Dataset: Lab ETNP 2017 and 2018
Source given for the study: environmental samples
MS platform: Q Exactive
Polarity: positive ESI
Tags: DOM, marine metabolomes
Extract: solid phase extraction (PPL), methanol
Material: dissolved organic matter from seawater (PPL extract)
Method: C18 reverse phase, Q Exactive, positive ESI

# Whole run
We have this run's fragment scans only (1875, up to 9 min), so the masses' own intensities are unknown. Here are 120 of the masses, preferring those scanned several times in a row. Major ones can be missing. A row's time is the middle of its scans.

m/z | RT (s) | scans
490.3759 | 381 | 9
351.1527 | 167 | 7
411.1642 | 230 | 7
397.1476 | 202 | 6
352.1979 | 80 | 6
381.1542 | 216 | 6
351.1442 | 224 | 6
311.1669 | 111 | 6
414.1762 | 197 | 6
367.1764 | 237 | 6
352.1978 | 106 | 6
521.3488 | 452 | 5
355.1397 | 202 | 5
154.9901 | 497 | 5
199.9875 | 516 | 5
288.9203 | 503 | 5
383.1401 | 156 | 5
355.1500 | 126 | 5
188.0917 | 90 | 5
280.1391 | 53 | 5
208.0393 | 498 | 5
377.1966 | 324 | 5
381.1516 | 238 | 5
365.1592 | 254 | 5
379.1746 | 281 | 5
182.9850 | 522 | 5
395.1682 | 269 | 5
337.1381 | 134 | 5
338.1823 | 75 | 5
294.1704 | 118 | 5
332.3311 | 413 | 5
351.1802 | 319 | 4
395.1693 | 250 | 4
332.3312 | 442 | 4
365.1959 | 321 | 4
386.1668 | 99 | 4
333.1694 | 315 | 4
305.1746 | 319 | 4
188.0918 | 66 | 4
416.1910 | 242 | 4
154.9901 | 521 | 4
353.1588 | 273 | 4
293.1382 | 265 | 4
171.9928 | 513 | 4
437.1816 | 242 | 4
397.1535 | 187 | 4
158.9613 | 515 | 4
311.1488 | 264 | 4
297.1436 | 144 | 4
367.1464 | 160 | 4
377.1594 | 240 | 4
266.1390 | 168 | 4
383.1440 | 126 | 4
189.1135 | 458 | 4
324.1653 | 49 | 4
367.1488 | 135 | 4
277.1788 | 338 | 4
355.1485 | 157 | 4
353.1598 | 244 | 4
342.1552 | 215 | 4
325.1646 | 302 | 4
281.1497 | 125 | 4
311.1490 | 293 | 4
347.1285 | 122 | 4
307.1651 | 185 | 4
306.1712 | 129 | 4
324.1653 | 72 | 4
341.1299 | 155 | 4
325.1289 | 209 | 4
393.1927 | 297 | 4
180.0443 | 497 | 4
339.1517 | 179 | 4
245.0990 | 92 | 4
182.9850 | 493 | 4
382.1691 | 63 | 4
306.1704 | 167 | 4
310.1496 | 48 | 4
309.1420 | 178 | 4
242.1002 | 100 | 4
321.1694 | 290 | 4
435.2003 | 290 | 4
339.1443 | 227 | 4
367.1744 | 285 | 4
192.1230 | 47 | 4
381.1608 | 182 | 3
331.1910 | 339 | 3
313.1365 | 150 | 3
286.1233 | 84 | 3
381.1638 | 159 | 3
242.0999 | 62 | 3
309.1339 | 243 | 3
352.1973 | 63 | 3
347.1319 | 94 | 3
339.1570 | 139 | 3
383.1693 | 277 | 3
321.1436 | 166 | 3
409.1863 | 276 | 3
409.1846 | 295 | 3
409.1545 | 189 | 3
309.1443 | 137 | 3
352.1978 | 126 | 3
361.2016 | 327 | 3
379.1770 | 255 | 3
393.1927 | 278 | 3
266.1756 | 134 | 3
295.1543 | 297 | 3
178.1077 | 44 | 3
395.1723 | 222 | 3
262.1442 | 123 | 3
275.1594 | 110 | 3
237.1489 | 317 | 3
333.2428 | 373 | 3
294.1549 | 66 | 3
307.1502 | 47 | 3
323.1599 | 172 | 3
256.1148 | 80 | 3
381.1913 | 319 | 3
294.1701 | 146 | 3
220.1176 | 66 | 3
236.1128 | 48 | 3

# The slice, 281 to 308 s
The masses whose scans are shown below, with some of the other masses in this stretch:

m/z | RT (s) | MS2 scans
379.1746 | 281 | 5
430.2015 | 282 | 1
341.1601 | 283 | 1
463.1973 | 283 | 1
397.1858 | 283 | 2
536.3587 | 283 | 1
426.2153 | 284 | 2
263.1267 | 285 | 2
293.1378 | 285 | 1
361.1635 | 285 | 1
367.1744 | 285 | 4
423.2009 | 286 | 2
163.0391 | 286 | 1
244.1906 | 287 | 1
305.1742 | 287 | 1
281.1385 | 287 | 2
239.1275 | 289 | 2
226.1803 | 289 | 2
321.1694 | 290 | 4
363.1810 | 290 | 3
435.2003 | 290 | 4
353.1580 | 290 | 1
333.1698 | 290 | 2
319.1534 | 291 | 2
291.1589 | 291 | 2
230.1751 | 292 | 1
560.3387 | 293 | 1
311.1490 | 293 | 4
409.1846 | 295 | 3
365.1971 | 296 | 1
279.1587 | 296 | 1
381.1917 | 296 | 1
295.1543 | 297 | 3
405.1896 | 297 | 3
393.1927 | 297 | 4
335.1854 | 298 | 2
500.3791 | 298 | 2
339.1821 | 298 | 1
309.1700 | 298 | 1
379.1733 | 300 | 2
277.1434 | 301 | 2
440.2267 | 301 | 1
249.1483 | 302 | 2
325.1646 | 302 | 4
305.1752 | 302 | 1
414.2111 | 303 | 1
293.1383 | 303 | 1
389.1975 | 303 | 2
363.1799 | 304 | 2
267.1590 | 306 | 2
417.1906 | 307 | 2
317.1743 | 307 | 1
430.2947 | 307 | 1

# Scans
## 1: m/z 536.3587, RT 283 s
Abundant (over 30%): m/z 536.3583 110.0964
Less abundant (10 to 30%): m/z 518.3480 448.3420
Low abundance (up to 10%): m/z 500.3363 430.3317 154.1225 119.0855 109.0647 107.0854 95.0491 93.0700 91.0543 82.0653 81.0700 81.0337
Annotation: The ion is C30H50NO7+. Estimated probability 0.99.
Peak assignments:
- m/z 93.0700 C7H9+
- m/z 109.0647 C7H9O+
- m/z 110.0964 C7H12N+
- m/z 430.3317 C27H44NO3+
- m/z 448.3420 C27H46NO4+ (C3H4O3 lost)
- m/z 500.3363 C30H46NO5+ (2 H2O lost)
- m/z 518.3480 C30H48NO6+ (H2O lost)
- m/z 536.3583 C30H50NO7+ (precursor)

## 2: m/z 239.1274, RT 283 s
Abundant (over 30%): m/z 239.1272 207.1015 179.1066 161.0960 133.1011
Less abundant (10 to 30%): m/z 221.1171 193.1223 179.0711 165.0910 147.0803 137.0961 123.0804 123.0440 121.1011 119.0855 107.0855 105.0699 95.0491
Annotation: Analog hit: Methyl jasmonate | CCC=CCC1C(=O)CCC1CC(=O)OC | [M+H]+ | delta +13.9793 | +O -H2. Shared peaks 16, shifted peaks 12. That gives C13H18O4 ([M+H]+). The scaffold is a hypothesis.
Peak assignments:
- m/z 95.0491 C6H7O+
- m/z 105.0699 C8H9+
- m/z 107.0855 C8H11+
- m/z 119.0855 C9H11+
- m/z 121.1011 C9H13+
- m/z 123.0440 C7H7O2+
- m/z 123.0804 C8H11O+
- m/z 133.1011 C10H13+
- m/z 137.0961 C9H13O+
- m/z 147.0803 C10H11O+ (C3H8O3 lost)
- m/z 161.0960 C11H13O+ (C2H6O3 lost)
- m/z 165.0910 C10H13O2+ (C3H6O2 lost)
- m/z 179.0711 C10H11O3+ (C3H8O lost)
- m/z 179.1066 C11H15O2+ (C2H4O2 lost)
- m/z 193.1223 C12H17O2+ (CH2O2 lost)
- m/z 207.1015 C12H15O3+ (CH4O lost)
- m/z 221.1171 C13H17O3+ (H2O lost)
- m/z 239.1272 C13H19O4+ (precursor)

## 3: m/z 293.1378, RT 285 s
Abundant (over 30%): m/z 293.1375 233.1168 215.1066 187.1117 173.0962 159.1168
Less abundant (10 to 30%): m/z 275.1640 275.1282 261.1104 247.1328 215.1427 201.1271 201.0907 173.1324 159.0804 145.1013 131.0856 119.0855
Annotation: The ion is C16H21O5+. Estimated probability 1.00.
Peak assignments:
- m/z 119.0855 C9H11+
- m/z 131.0856 C10H11+
- m/z 145.1013 C11H13+
- m/z 159.0804 C11H11O+
- m/z 159.1168 C12H15+
- m/z 173.0962 C12H13O+
- m/z 173.1324 C13H17+
- m/z 187.1117 C13H15O+
- m/z 201.0907 C13H13O2+ (C3H8O3 lost)
- m/z 201.1271 C14H17O+ (C2H4O4 lost)
- m/z 215.1066 C14H15O2+ (C2H6O3 lost)
- m/z 215.1427 C15H19O+ (CH2O4 lost)
- m/z 233.1168 C14H17O3+ (C2H4O2 lost)
- m/z 247.1328 C15H19O3+ (CH2O2 lost)
- m/z 275.1282 C16H19O4+ (H2O lost)
- m/z 293.1375 C16H21O5+ (precursor)

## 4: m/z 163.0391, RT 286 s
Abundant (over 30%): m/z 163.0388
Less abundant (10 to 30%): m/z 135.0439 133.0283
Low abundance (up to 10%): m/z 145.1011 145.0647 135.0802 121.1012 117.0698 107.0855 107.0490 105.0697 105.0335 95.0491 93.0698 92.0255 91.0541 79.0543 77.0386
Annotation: The ion is C9H7O3+. Estimated probability 1.00.
Peak assignments:
- m/z 77.0386 C6H5+ (C3H2O3 lost)
- m/z 79.0543 C6H7+ (C3O3 lost)
- m/z 105.0335 C7H5O+ (C2H2O2 lost)
- m/z 107.0490 C7H7O+ (C2O2 lost)
- m/z 133.0283 C8H5O2+ (CH2O lost)
- m/z 135.0439 C8H7O2+ (CO lost)
- m/z 163.0388 C9H7O3+ (precursor)

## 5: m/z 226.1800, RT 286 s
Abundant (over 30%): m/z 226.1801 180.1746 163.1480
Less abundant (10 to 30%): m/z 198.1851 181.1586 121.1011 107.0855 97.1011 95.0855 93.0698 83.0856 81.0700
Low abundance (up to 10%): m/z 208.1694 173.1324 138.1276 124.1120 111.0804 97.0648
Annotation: Level 3: related to the [M+H-H2O]+ ion of Brassylic acid, O=C(O)CCCCCCCCCCCC(=O)O, with +HN -O (-0.9840 Da). 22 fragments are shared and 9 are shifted. Ion formula C13H24NO2+. Suggests O replaced by NH (such as acid to amide). Treat the relationship as a lead only.
Peak assignments:
- m/z 81.0700 C6H9+
- m/z 83.0856 C6H11+
- m/z 93.0698 C7H9+
- m/z 95.0855 C7H11+
- m/z 97.0648 C6H9O+
- m/z 97.1011 C7H13+
- m/z 107.0855 C8H11+
- m/z 111.0804 C7H11O+
- m/z 121.1011 C9H13+
- m/z 124.1120 C8H14N+
- m/z 138.1276 C9H16N+ (C4H8O2 lost)
- m/z 163.1480 C12H19+ (CH5NO2 lost)
- m/z 173.1324 C13H17+ (2 H2O + NH3 lost)
- m/z 180.1746 C12H22N+ (CH2O2 lost)
- m/z 181.1586 C12H21O+ (CH3NO lost)
- m/z 208.1694 C13H22NO+ (H2O lost)
- m/z 226.1801 C13H24NO2+ (precursor)

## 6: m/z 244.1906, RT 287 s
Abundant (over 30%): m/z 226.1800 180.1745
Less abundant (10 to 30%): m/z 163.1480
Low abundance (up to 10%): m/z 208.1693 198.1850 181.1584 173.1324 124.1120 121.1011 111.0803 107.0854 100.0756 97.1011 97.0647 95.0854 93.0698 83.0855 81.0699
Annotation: Ion C13H26NO3+, likely [M+H]+ of C13H25NO3; structure open. Estimated probability 0.99. Likely class: Fatty Acyls.
Peak assignments:
- m/z 81.0699 C6H9+
- m/z 83.0855 C6H11+
- m/z 95.0854 C7H11+
- m/z 97.1011 C7H13+
- m/z 107.0854 C8H11+
- m/z 121.1011 C9H13+
- m/z 163.1480 C12H19+
- m/z 173.1324 C13H17+
- m/z 180.1745 C12H22N+ (CH2O2 + H2O lost)
- m/z 181.1584 C12H21O+ (CH5NO2 lost)
- m/z 198.1850 C12H24NO+ (CH2O2 lost)
- m/z 208.1693 C13H22NO+ (2 H2O lost)
- m/z 226.1800 C13H24NO2+ (H2O lost)
Possible structures for C13H25NO3 [M+H]+ (probability):
- 0.21 13-amino-13-oxotridecanoic acid, NC(=O)CCCCCCCCCCCC(=O)O (in silico)
- 0.79 none of these

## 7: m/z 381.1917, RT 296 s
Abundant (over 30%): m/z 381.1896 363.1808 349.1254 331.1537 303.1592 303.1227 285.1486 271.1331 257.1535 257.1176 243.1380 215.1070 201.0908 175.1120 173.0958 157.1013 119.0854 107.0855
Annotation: Ion C20H29O7+, likely [M+H]+ of C20H28O7; structure open. Estimated probability 0.97.
Peak assignments:
- m/z 107.0855 C8H11+
- m/z 119.0854 C9H11+
- m/z 157.1013 C12H13+
- m/z 173.0958 C12H13O+
- m/z 175.1120 C12H15O+
- m/z 201.0908 C13H13O2+
- m/z 215.1070 C14H15O2+
- m/z 243.1380 C16H19O2+
- m/z 257.1535 C17H21O2+
- m/z 271.1331 C17H19O3+
- m/z 285.1486 C18H21O3+
- m/z 303.1227 C17H19O5+
- m/z 303.1592 C18H23O4+ (C2H6O3 lost)
- m/z 331.1537 C19H23O5+
- m/z 363.1808 C20H27O6+ (H2O lost)
- m/z 381.1896 C20H29O7+ (precursor)

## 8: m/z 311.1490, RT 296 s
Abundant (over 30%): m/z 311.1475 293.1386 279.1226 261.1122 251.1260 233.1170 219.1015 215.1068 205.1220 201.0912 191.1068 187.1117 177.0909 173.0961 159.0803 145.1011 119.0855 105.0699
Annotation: Ion C16H23O6+, likely [M+H]+ of C16H22O6; structure open. Estimated probability 0.91.
Peak assignments:
- m/z 105.0699 C8H9+
- m/z 119.0855 C9H11+
- m/z 145.1011 C11H13+
- m/z 159.0803 C11H11O+
- m/z 173.0961 C12H13O+
- m/z 177.0909 C11H13O2+
- m/z 187.1117 C13H15O+
- m/z 191.1068 C12H15O2+
- m/z 201.0912 C13H13O2+
- m/z 205.1220 C13H17O2+
- m/z 215.1068 C14H15O2+
- m/z 219.1015 C13H15O3+ (C3H8O3 lost)
- m/z 233.1170 C14H17O3+ (C2H6O3 lost)
- m/z 261.1122 C15H17O4+
- m/z 279.1226 C15H19O5+ (CH4O lost)
- m/z 293.1386 C16H21O5+ (H2O lost)
- m/z 311.1475 C16H23O6+ (precursor)

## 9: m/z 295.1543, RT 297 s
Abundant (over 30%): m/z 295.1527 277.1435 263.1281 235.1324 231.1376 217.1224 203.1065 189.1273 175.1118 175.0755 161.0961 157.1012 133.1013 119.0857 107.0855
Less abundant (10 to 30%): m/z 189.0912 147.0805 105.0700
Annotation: Ion C16H23O5+, likely [M+H]+ of C16H22O5; structure open. Estimated probability 0.85.
Peak assignments:
- m/z 105.0700 C8H9+
- m/z 107.0855 C8H11+
- m/z 119.0857 C9H11+
- m/z 133.1013 C10H13+
- m/z 147.0805 C10H11O+
- m/z 157.1012 C12H13+
- m/z 161.0961 C11H13O+
- m/z 175.0755 C11H11O2+
- m/z 175.1118 C12H15O+
- m/z 189.0912 C12H13O2+
- m/z 189.1273 C13H17O+
- m/z 203.1065 C13H15O2+ (C3H8O3 lost)
- m/z 217.1224 C14H17O2+ (C2H6O3 lost)
- m/z 231.1376 C15H19O2+ (CH2O2 + H2O lost)
- m/z 235.1324 C14H19O3+ (C2H4O2 lost)
- m/z 263.1281 C15H19O4+ (CH4O lost)
- m/z 277.1435 C16H21O4+ (H2O lost)
- m/z 295.1527 C16H23O5+ (precursor)

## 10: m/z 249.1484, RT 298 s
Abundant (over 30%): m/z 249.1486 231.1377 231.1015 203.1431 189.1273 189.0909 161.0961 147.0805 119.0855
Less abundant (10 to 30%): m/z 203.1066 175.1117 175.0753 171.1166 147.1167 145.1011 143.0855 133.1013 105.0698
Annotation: The ion is C15H21O3+. Estimated probability 1.00.
Peak assignments:
- m/z 105.0698 C8H9+
- m/z 119.0855 C9H11+
- m/z 133.1013 C10H13+
- m/z 143.0855 C11H11+
- m/z 145.1011 C11H13+
- m/z 147.0805 C10H11O+
- m/z 147.1167 C11H15+
- m/z 161.0961 C11H13O+ (C4H8O2 lost)
- m/z 171.1166 C13H15+ (C2H6O3 lost)
- m/z 175.0753 C11H11O2+ (C4H10O lost)
- m/z 175.1117 C12H15O+ (C3H6O2 lost)
- m/z 189.0909 C12H13O2+ (C3H8O lost)
- m/z 189.1273 C13H17O+ (C2H4O2 lost)
- m/z 203.1066 C13H15O2+ (C2H6O lost)
- m/z 203.1431 C14H19O+ (CH2O2 lost)
- m/z 231.1377 C15H19O2+ (H2O lost)
- m/z 249.1486 C15H21O3+ (precursor)

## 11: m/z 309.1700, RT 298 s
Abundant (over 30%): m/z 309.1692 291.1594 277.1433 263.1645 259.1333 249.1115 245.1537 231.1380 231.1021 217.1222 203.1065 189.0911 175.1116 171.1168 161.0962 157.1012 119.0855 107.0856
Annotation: The ion is C17H25O5+. Estimated probability 0.99.
Peak assignments:
- m/z 107.0856 C8H11+
- m/z 119.0855 C9H11+
- m/z 157.1012 C12H13+
- m/z 161.0962 C11H13O+
- m/z 171.1168 C13H15+
- m/z 175.1116 C12H15O+
- m/z 189.0911 C12H13O2+
- m/z 203.1065 C13H15O2+
- m/z 217.1222 C14H17O2+ (C3H8O3 lost)
- m/z 231.1021 C14H15O3+
- m/z 231.1380 C15H19O2+ (C2H6O3 lost)
- m/z 245.1537 C16H21O2+ (CH2O2 + H2O lost)
- m/z 249.1115 C14H17O4+ (C3H8O lost)
- m/z 259.1333 C16H19O3+
- m/z 263.1645 C16H23O3+ (CH2O2 lost)
- m/z 277.1433 C16H21O4+ (CH4O lost)
- m/z 291.1594 C17H23O4+ (H2O lost)
- m/z 309.1692 C17H25O5+ (precursor)

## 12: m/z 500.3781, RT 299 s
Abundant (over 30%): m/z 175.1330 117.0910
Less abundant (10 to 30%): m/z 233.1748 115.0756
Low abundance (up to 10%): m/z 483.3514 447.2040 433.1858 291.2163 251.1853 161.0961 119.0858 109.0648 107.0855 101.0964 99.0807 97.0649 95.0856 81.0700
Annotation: [M+NH4]+ of C24H50O9, probably PPG (8), CC(O)COC(C)COC(C)COC(C)COC(C)COC(C)COC(C)COC(C)CO. Estimated probability 0.74. Likely class: Organooxygen compounds.
Peak assignments:
- m/z 99.0807 C6H11O+
- m/z 115.0756 C6H11O2+
- m/z 117.0910 C6H13O2+
- m/z 175.1330 C9H19O3+
- m/z 233.1748 C12H25O4+
- m/z 483.3514 C24H51O9+ (NH3 lost)
Possible structures for C24H50O9 [M+NH4]+ (probability):
- 0.74 PPG (8), CC(O)COC(C)COC(C)COC(C)COC(C)COC(C)COC(C)COC(C)CO
- 0.05 OCCCOCCCOCCCOCCCOCCCOCCCOCCCOCCCO
- 0.04 CC(O)COC(C)COC(C)COC(C)COCC(C)OCC(C)OCC(C)OCC(C)O
- 0.17 none of these

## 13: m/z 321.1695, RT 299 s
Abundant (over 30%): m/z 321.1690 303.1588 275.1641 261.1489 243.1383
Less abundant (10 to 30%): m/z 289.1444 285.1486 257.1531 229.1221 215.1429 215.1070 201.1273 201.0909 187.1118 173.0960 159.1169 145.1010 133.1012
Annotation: The ion is C18H25O5+. Estimated probability 1.00.
Peak assignments:
- m/z 133.1012 C10H13+
- m/z 145.1010 C11H13+
- m/z 159.1169 C12H15+
- m/z 173.0960 C12H13O+
- m/z 187.1118 C13H15O+
- m/z 201.0909 C13H13O2+
- m/z 201.1273 C14H17O+
- m/z 215.1070 C14H15O2+
- m/z 215.1429 C15H19O+
- m/z 229.1221 C15H17O2+ (C3H8O3 lost)
- m/z 243.1383 C16H19O2+ (C2H6O3 lost)
- m/z 257.1531 C17H21O2+ (CH2O2 + H2O lost)
- m/z 261.1489 C16H21O3+ (C2H4O2 lost)
- m/z 275.1641 C17H23O3+ (CH2O2 lost)
- m/z 285.1486 C18H21O3+ (2 H2O lost)
- m/z 289.1444 C17H21O4+ (CH4O lost)
- m/z 303.1588 C18H23O4+ (H2O lost)
- m/z 321.1690 C18H25O5+ (precursor)

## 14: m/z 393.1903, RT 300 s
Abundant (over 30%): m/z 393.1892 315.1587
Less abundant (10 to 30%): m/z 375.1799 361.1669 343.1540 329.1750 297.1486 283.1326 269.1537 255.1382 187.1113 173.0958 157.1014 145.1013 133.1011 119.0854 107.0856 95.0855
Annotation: The ion is C21H29O7+. Estimated probability 1.00.
Peak assignments:
- m/z 95.0855 C7H11+
- m/z 107.0856 C8H11+
- m/z 119.0854 C9H11+
- m/z 133.1011 C10H13+
- m/z 145.1013 C11H13+
- m/z 157.1014 C12H13+
- m/z 173.0958 C12H13O+
- m/z 187.1113 C13H15O+
- m/z 255.1382 C17H19O2+
- m/z 269.1537 C18H21O2+
- m/z 283.1326 C18H19O3+
- m/z 297.1486 C19H21O3+
- m/z 315.1587 C19H23O4+ (C2H6O3 lost)
- m/z 329.1750 C20H25O4+ (CH2O2 + H2O lost)
- m/z 343.1540 C20H23O5+
- m/z 375.1799 C21H27O6+ (H2O lost)
- m/z 393.1892 C21H29O7+ (precursor)

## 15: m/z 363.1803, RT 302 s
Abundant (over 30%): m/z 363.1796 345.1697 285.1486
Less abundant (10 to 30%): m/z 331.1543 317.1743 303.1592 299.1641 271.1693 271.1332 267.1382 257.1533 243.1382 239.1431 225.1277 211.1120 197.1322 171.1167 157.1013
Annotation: The ion is C20H27O6+. Estimated probability 1.00.
Peak assignments:
- m/z 157.1013 C12H13+
- m/z 171.1167 C13H15+
- m/z 197.1322 C15H17+
- m/z 211.1120 C15H15O+
- m/z 225.1277 C16H17O+
- m/z 239.1431 C17H19O+
- m/z 243.1382 C16H19O2+
- m/z 257.1533 C17H21O2+
- m/z 267.1382 C18H19O2+
- m/z 271.1332 C17H19O3+ (C3H8O3 lost)
- m/z 271.1693 C18H23O2+ (C2H4O4 lost)
- m/z 285.1486 C18H21O3+ (C2H6O3 lost)
- m/z 299.1641 C19H23O3+ (CH2O2 + H2O lost)
- m/z 303.1592 C18H23O4+ (C2H4O2 lost)
- m/z 317.1743 C19H25O4+ (CH2O2 lost)
- m/z 331.1543 C19H23O5+ (CH4O lost)
- m/z 345.1697 C20H25O5+ (H2O lost)
- m/z 363.1796 C20H27O6+ (precursor)

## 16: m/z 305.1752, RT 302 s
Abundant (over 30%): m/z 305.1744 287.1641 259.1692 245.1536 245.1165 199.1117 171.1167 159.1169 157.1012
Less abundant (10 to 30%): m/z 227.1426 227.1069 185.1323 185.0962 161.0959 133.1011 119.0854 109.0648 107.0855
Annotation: The ion is C18H25O4+. Estimated probability 1.00.
Peak assignments:
- m/z 107.0855 C8H11+
- m/z 109.0648 C7H9O+
- m/z 119.0854 C9H11+
- m/z 133.1011 C10H13+
- m/z 157.1012 C12H13+
- m/z 159.1169 C12H15+
- m/z 161.0959 C11H13O+
- m/z 171.1167 C13H15+
- m/z 185.0962 C13H13O+
- m/z 185.1323 C14H17+
- m/z 199.1117 C14H15O+
- m/z 227.1069 C15H15O2+
- m/z 227.1426 C16H19O+ (C2H6O3 lost)
- m/z 245.1165 C15H17O3+ (C3H8O lost)
- m/z 245.1536 C16H21O2+ (C2H4O2 lost)
- m/z 259.1692 C17H23O2+ (CH2O2 lost)
- m/z 287.1641 C18H23O3+ (H2O lost)
- m/z 305.1744 C18H25O4+ (precursor)

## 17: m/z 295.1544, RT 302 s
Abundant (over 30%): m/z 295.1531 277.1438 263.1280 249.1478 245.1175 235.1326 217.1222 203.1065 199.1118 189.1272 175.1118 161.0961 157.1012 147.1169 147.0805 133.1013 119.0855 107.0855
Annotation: Ion C16H23O5+, likely [M+H]+ of C16H22O5; structure open. Estimated probability 0.89.
Peak assignments:
- m/z 107.0855 C8H11+
- m/z 119.0855 C9H11+
- m/z 133.1013 C10H13+
- m/z 147.0805 C10H11O+
- m/z 147.1169 C11H15+
- m/z 157.1012 C12H13+
- m/z 161.0961 C11H13O+
- m/z 175.1118 C12H15O+
- m/z 189.1272 C13H17O+
- m/z 199.1118 C14H15O+
- m/z 203.1065 C13H15O2+ (C3H8O3 lost)
- m/z 217.1222 C14H17O2+ (C2H6O3 lost)
- m/z 235.1326 C14H19O3+ (C2H4O2 lost)
- m/z 245.1175 C15H17O3+
- m/z 249.1478 C15H21O3+ (CH2O2 lost)
- m/z 263.1280 C15H19O4+ (CH4O lost)
- m/z 277.1438 C16H21O4+ (H2O lost)
- m/z 295.1531 C16H23O5+ (precursor)

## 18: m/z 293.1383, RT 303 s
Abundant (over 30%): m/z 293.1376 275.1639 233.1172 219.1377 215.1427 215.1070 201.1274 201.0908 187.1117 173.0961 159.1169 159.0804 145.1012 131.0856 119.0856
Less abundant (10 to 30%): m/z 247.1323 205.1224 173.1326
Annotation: The ion is C16H21O5+. Estimated probability 1.00.
Peak assignments:
- m/z 119.0856 C9H11+
- m/z 131.0856 C10H11+
- m/z 145.1012 C11H13+
- m/z 159.0804 C11H11O+
- m/z 159.1169 C12H15+
- m/z 173.0961 C12H13O+
- m/z 173.1326 C13H17+
- m/z 187.1117 C13H15O+
- m/z 201.0908 C13H13O2+ (C3H8O3 lost)
- m/z 201.1274 C14H17O+ (C2H4O4 lost)
- m/z 205.1224 C13H17O2+ (C3H4O3 lost)
- m/z 215.1070 C14H15O2+ (C2H6O3 lost)
- m/z 215.1427 C15H19O+ (CH2O4 lost)
- m/z 219.1377 C14H19O2+ (C2H2O3 lost)
- m/z 233.1172 C14H17O3+ (C2H4O2 lost)
- m/z 247.1323 C15H19O3+ (CH2O2 lost)
- m/z 293.1376 C16H21O5+ (precursor)

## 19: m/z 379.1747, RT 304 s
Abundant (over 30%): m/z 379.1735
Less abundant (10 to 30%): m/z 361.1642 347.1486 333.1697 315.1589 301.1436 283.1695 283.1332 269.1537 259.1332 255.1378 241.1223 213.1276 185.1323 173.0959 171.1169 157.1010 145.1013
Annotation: The ion is C20H27O7+. Estimated probability 1.00.
Peak assignments:
- m/z 145.1013 C11H13+
- m/z 157.1010 C12H13+
- m/z 171.1169 C13H15+
- m/z 173.0959 C12H13O+
- m/z 185.1323 C14H17+
- m/z 213.1276 C15H17O+
- m/z 241.1223 C16H17O2+
- m/z 255.1378 C17H19O2+
- m/z 259.1332 C16H19O3+
- m/z 269.1537 C18H21O2+
- m/z 283.1332 C18H19O3+
- m/z 283.1695 C19H23O2+ (CH4O5 lost)
- m/z 301.1436 C18H21O4+ (C2H6O3 lost)
- m/z 315.1589 C19H23O4+ (CH2O2 + H2O lost)
- m/z 333.1697 C19H25O5+ (CH2O2 lost)
- m/z 347.1486 C19H23O6+ (CH4O lost)
- m/z 361.1642 C20H25O6+ (H2O lost)
- m/z 379.1735 C20H27O7+ (precursor)

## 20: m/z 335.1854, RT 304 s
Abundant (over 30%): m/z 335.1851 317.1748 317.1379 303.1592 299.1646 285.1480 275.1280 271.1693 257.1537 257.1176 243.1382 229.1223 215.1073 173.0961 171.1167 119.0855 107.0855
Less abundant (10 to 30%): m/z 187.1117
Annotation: The ion is C19H27O5+. Estimated probability 1.00.
Peak assignments:
- m/z 107.0855 C8H11+
- m/z 119.0855 C9H11+
- m/z 171.1167 C13H15+
- m/z 173.0961 C12H13O+
- m/z 187.1117 C13H15O+
- m/z 215.1073 C14H15O2+
- m/z 229.1223 C15H17O2+
- m/z 243.1382 C16H19O2+ (C3H8O3 lost)
- m/z 257.1176 C16H17O3+
- m/z 257.1537 C17H21O2+ (C2H6O3 lost)
- m/z 271.1693 C18H23O2+ (CH2O2 + H2O lost)
- m/z 275.1280 C16H19O4+ (C3H8O lost)
- m/z 285.1480 C18H21O3+
- m/z 299.1646 C19H23O3+ (2 H2O lost)
- m/z 303.1592 C18H23O4+ (CH4O lost)
- m/z 317.1748 C19H25O4+ (H2O lost)
- m/z 335.1851 C19H27O5+ (precursor)

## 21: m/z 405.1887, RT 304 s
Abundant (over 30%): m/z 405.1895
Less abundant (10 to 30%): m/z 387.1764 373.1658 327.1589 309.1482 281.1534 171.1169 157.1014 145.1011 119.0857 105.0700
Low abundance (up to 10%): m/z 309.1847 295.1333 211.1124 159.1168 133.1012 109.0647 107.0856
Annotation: Ion C22H29O7+, likely [M+H]+ of C22H28O7; structure open. Estimated probability 0.86.
Peak assignments:
- m/z 105.0700 C8H9+
- m/z 107.0856 C8H11+
- m/z 109.0647 C7H9O+
- m/z 119.0857 C9H11+
- m/z 133.1012 C10H13+
- m/z 145.1011 C11H13+
- m/z 157.1014 C12H13+
- m/z 159.1168 C12H15+
- m/z 171.1169 C13H15+
- m/z 211.1124 C15H15O+
- m/z 281.1534 C19H21O2+
- m/z 295.1333 C19H19O3+
- m/z 309.1482 C20H21O3+
- m/z 309.1847 C21H25O2+ (CH4O5 lost)
- m/z 327.1589 C20H23O4+ (C2H6O3 lost)
- m/z 373.1658 C21H25O6+ (CH4O lost)
- m/z 405.1895 C22H29O7+ (precursor)

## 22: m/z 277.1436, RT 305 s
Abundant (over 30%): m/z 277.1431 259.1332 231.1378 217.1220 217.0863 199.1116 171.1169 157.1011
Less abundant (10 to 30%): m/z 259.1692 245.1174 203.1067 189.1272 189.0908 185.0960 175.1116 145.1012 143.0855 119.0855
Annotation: Appears at about the same time as scan 9, and together they fit one molecule, C16H22O5, as [M+H]+ there and [M+H-H2O]+ here. That would make the ion C16H21O4+.
Peak assignments:
- m/z 119.0855 C9H11+
- m/z 143.0855 C11H11+
- m/z 145.1012 C11H13+
- m/z 157.1011 C12H13+
- m/z 171.1169 C13H15+
- m/z 175.1116 C12H15O+
- m/z 185.0960 C13H13O+ (C3H8O3 lost)
- m/z 189.0908 C12H13O2+ (C4H8O2 lost)
- m/z 189.1272 C13H17O+ (C3H4O3 lost)
- m/z 203.1067 C13H15O2+ (C3H6O2 lost)
- m/z 217.1220 C14H17O2+ (C2H4O2 lost)
- m/z 231.1378 C15H19O2+ (CH2O2 lost)
- m/z 259.1332 C16H19O3+ (H2O lost)
- m/z 277.1431 C16H21O4+ (precursor)

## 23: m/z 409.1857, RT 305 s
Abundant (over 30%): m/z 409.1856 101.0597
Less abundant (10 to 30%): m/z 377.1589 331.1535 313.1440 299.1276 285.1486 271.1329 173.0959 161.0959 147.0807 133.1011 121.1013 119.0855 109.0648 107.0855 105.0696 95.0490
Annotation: Ion C21H29O8+, likely [M+H]+ of C21H28O8; structure open. Estimated probability 0.94.
Peak assignments:
- m/z 95.0490 C6H7O+
- m/z 101.0597 C5H9O2+
- m/z 105.0696 C8H9+
- m/z 107.0855 C8H11+
- m/z 109.0648 C7H9O+
- m/z 119.0855 C9H11+
- m/z 121.1013 C9H13+
- m/z 133.1011 C10H13+
- m/z 147.0807 C10H11O+
- m/z 161.0959 C11H13O+
- m/z 173.0959 C12H13O+
- m/z 271.1329 C17H19O3+
- m/z 285.1486 C18H21O3+
- m/z 299.1276 C18H19O4+
- m/z 313.1440 C19H21O4+
- m/z 331.1535 C19H23O5+ (C2H6O3 lost)
- m/z 377.1589 C20H25O7+ (CH4O lost)
- m/z 409.1856 C21H29O8+ (precursor)

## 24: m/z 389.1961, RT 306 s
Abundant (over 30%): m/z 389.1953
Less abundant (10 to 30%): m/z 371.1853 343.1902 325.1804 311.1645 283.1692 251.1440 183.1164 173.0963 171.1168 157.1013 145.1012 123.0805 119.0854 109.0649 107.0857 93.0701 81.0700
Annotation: The ion is C22H29O6+. Estimated probability 1.00.
Peak assignments:
- m/z 81.0700 C6H9+
- m/z 93.0701 C7H9+
- m/z 107.0857 C8H11+
- m/z 109.0649 C7H9O+
- m/z 119.0854 C9H11+
- m/z 123.0805 C8H11O+
- m/z 145.1012 C11H13+
- m/z 157.1013 C12H13+
- m/z 171.1168 C13H15+
- m/z 173.0963 C12H13O+
- m/z 183.1164 C14H15+
- m/z 251.1440 C18H19O+
- m/z 283.1692 C19H23O2+
- m/z 311.1645 C20H23O3+ (C2H6O3 lost)
- m/z 325.1804 C21H25O3+ (CH2O2 + H2O lost)
- m/z 343.1902 C21H27O4+ (CH2O2 lost)
- m/z 371.1853 C22H27O5+ (H2O lost)
- m/z 389.1953 C22H29O6+ (precursor)

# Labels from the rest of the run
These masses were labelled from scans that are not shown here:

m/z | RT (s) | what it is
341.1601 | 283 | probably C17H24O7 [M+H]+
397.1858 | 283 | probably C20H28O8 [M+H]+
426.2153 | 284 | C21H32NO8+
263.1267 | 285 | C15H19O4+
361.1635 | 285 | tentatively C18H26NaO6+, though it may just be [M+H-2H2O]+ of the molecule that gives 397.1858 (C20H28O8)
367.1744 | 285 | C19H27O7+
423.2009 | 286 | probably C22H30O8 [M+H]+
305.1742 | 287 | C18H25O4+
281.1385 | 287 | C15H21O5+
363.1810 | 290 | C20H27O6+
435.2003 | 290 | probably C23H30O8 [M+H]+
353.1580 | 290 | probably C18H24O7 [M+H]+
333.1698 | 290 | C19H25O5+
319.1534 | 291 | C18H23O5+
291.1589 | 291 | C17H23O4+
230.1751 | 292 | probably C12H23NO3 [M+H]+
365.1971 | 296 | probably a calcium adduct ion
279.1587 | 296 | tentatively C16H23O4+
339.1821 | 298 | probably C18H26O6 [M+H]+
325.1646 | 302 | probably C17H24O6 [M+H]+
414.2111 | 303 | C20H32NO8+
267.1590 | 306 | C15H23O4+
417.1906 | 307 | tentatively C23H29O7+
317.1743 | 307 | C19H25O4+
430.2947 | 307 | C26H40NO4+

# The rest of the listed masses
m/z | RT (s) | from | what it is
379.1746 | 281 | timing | probably [M+H-H2O]+ of the molecule that gives 397.1858 (C20H28O8)
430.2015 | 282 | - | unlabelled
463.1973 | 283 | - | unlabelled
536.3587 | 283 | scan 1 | C30H50NO7+
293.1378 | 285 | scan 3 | C16H21O5+
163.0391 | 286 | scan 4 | C9H7O3+
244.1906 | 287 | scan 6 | probably C13H25NO3 [M+H]+
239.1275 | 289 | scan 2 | probably C13H18O4 [M+H]+
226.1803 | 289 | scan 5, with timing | probably [M+H-H2O]+ of the molecule that gives 244.1906 (C13H25NO3)
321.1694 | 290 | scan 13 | C18H25O5+
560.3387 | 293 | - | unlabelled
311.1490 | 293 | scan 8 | probably C16H22O6 [M+H]+
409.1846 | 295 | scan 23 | probably C21H28O8 [M+H]+
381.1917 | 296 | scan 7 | probably C20H28O7 [M+H]+
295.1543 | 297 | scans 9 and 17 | probably C16H22O5 [M+H]+
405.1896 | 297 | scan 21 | probably C22H28O7 [M+H]+
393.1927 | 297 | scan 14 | C21H29O7+
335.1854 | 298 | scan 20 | C19H27O5+
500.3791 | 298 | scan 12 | likely PPG (8), C24H50O9 [M+NH4]+, usually a lab contaminant
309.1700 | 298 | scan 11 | C17H25O5+
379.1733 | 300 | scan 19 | C20H27O7+
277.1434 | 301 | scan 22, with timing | probably [M+H-H2O]+ of the molecule that gives 295.1543 (C16H22O5)
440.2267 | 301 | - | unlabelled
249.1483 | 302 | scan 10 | C15H21O3+
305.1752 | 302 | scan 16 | C18H25O4+
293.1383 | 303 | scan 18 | C16H21O5+
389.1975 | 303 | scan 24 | C22H29O6+
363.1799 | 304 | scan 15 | C20H27O6+

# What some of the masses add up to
- At 283 s, 2 masses probably come from one molecule, C20H28O8: 397.1858 [M+H]+ and 379.1746 [M+H-H2O]+.
- At 287 s, 2 masses probably come from one molecule, C13H25NO3: 244.1906 [M+H]+ and 226.1803 [M+H-H2O]+.
- At 297 s, 2 masses probably come from one molecule, C16H22O5: 295.1543 [M+H]+ and 277.1434 [M+H-H2O]+.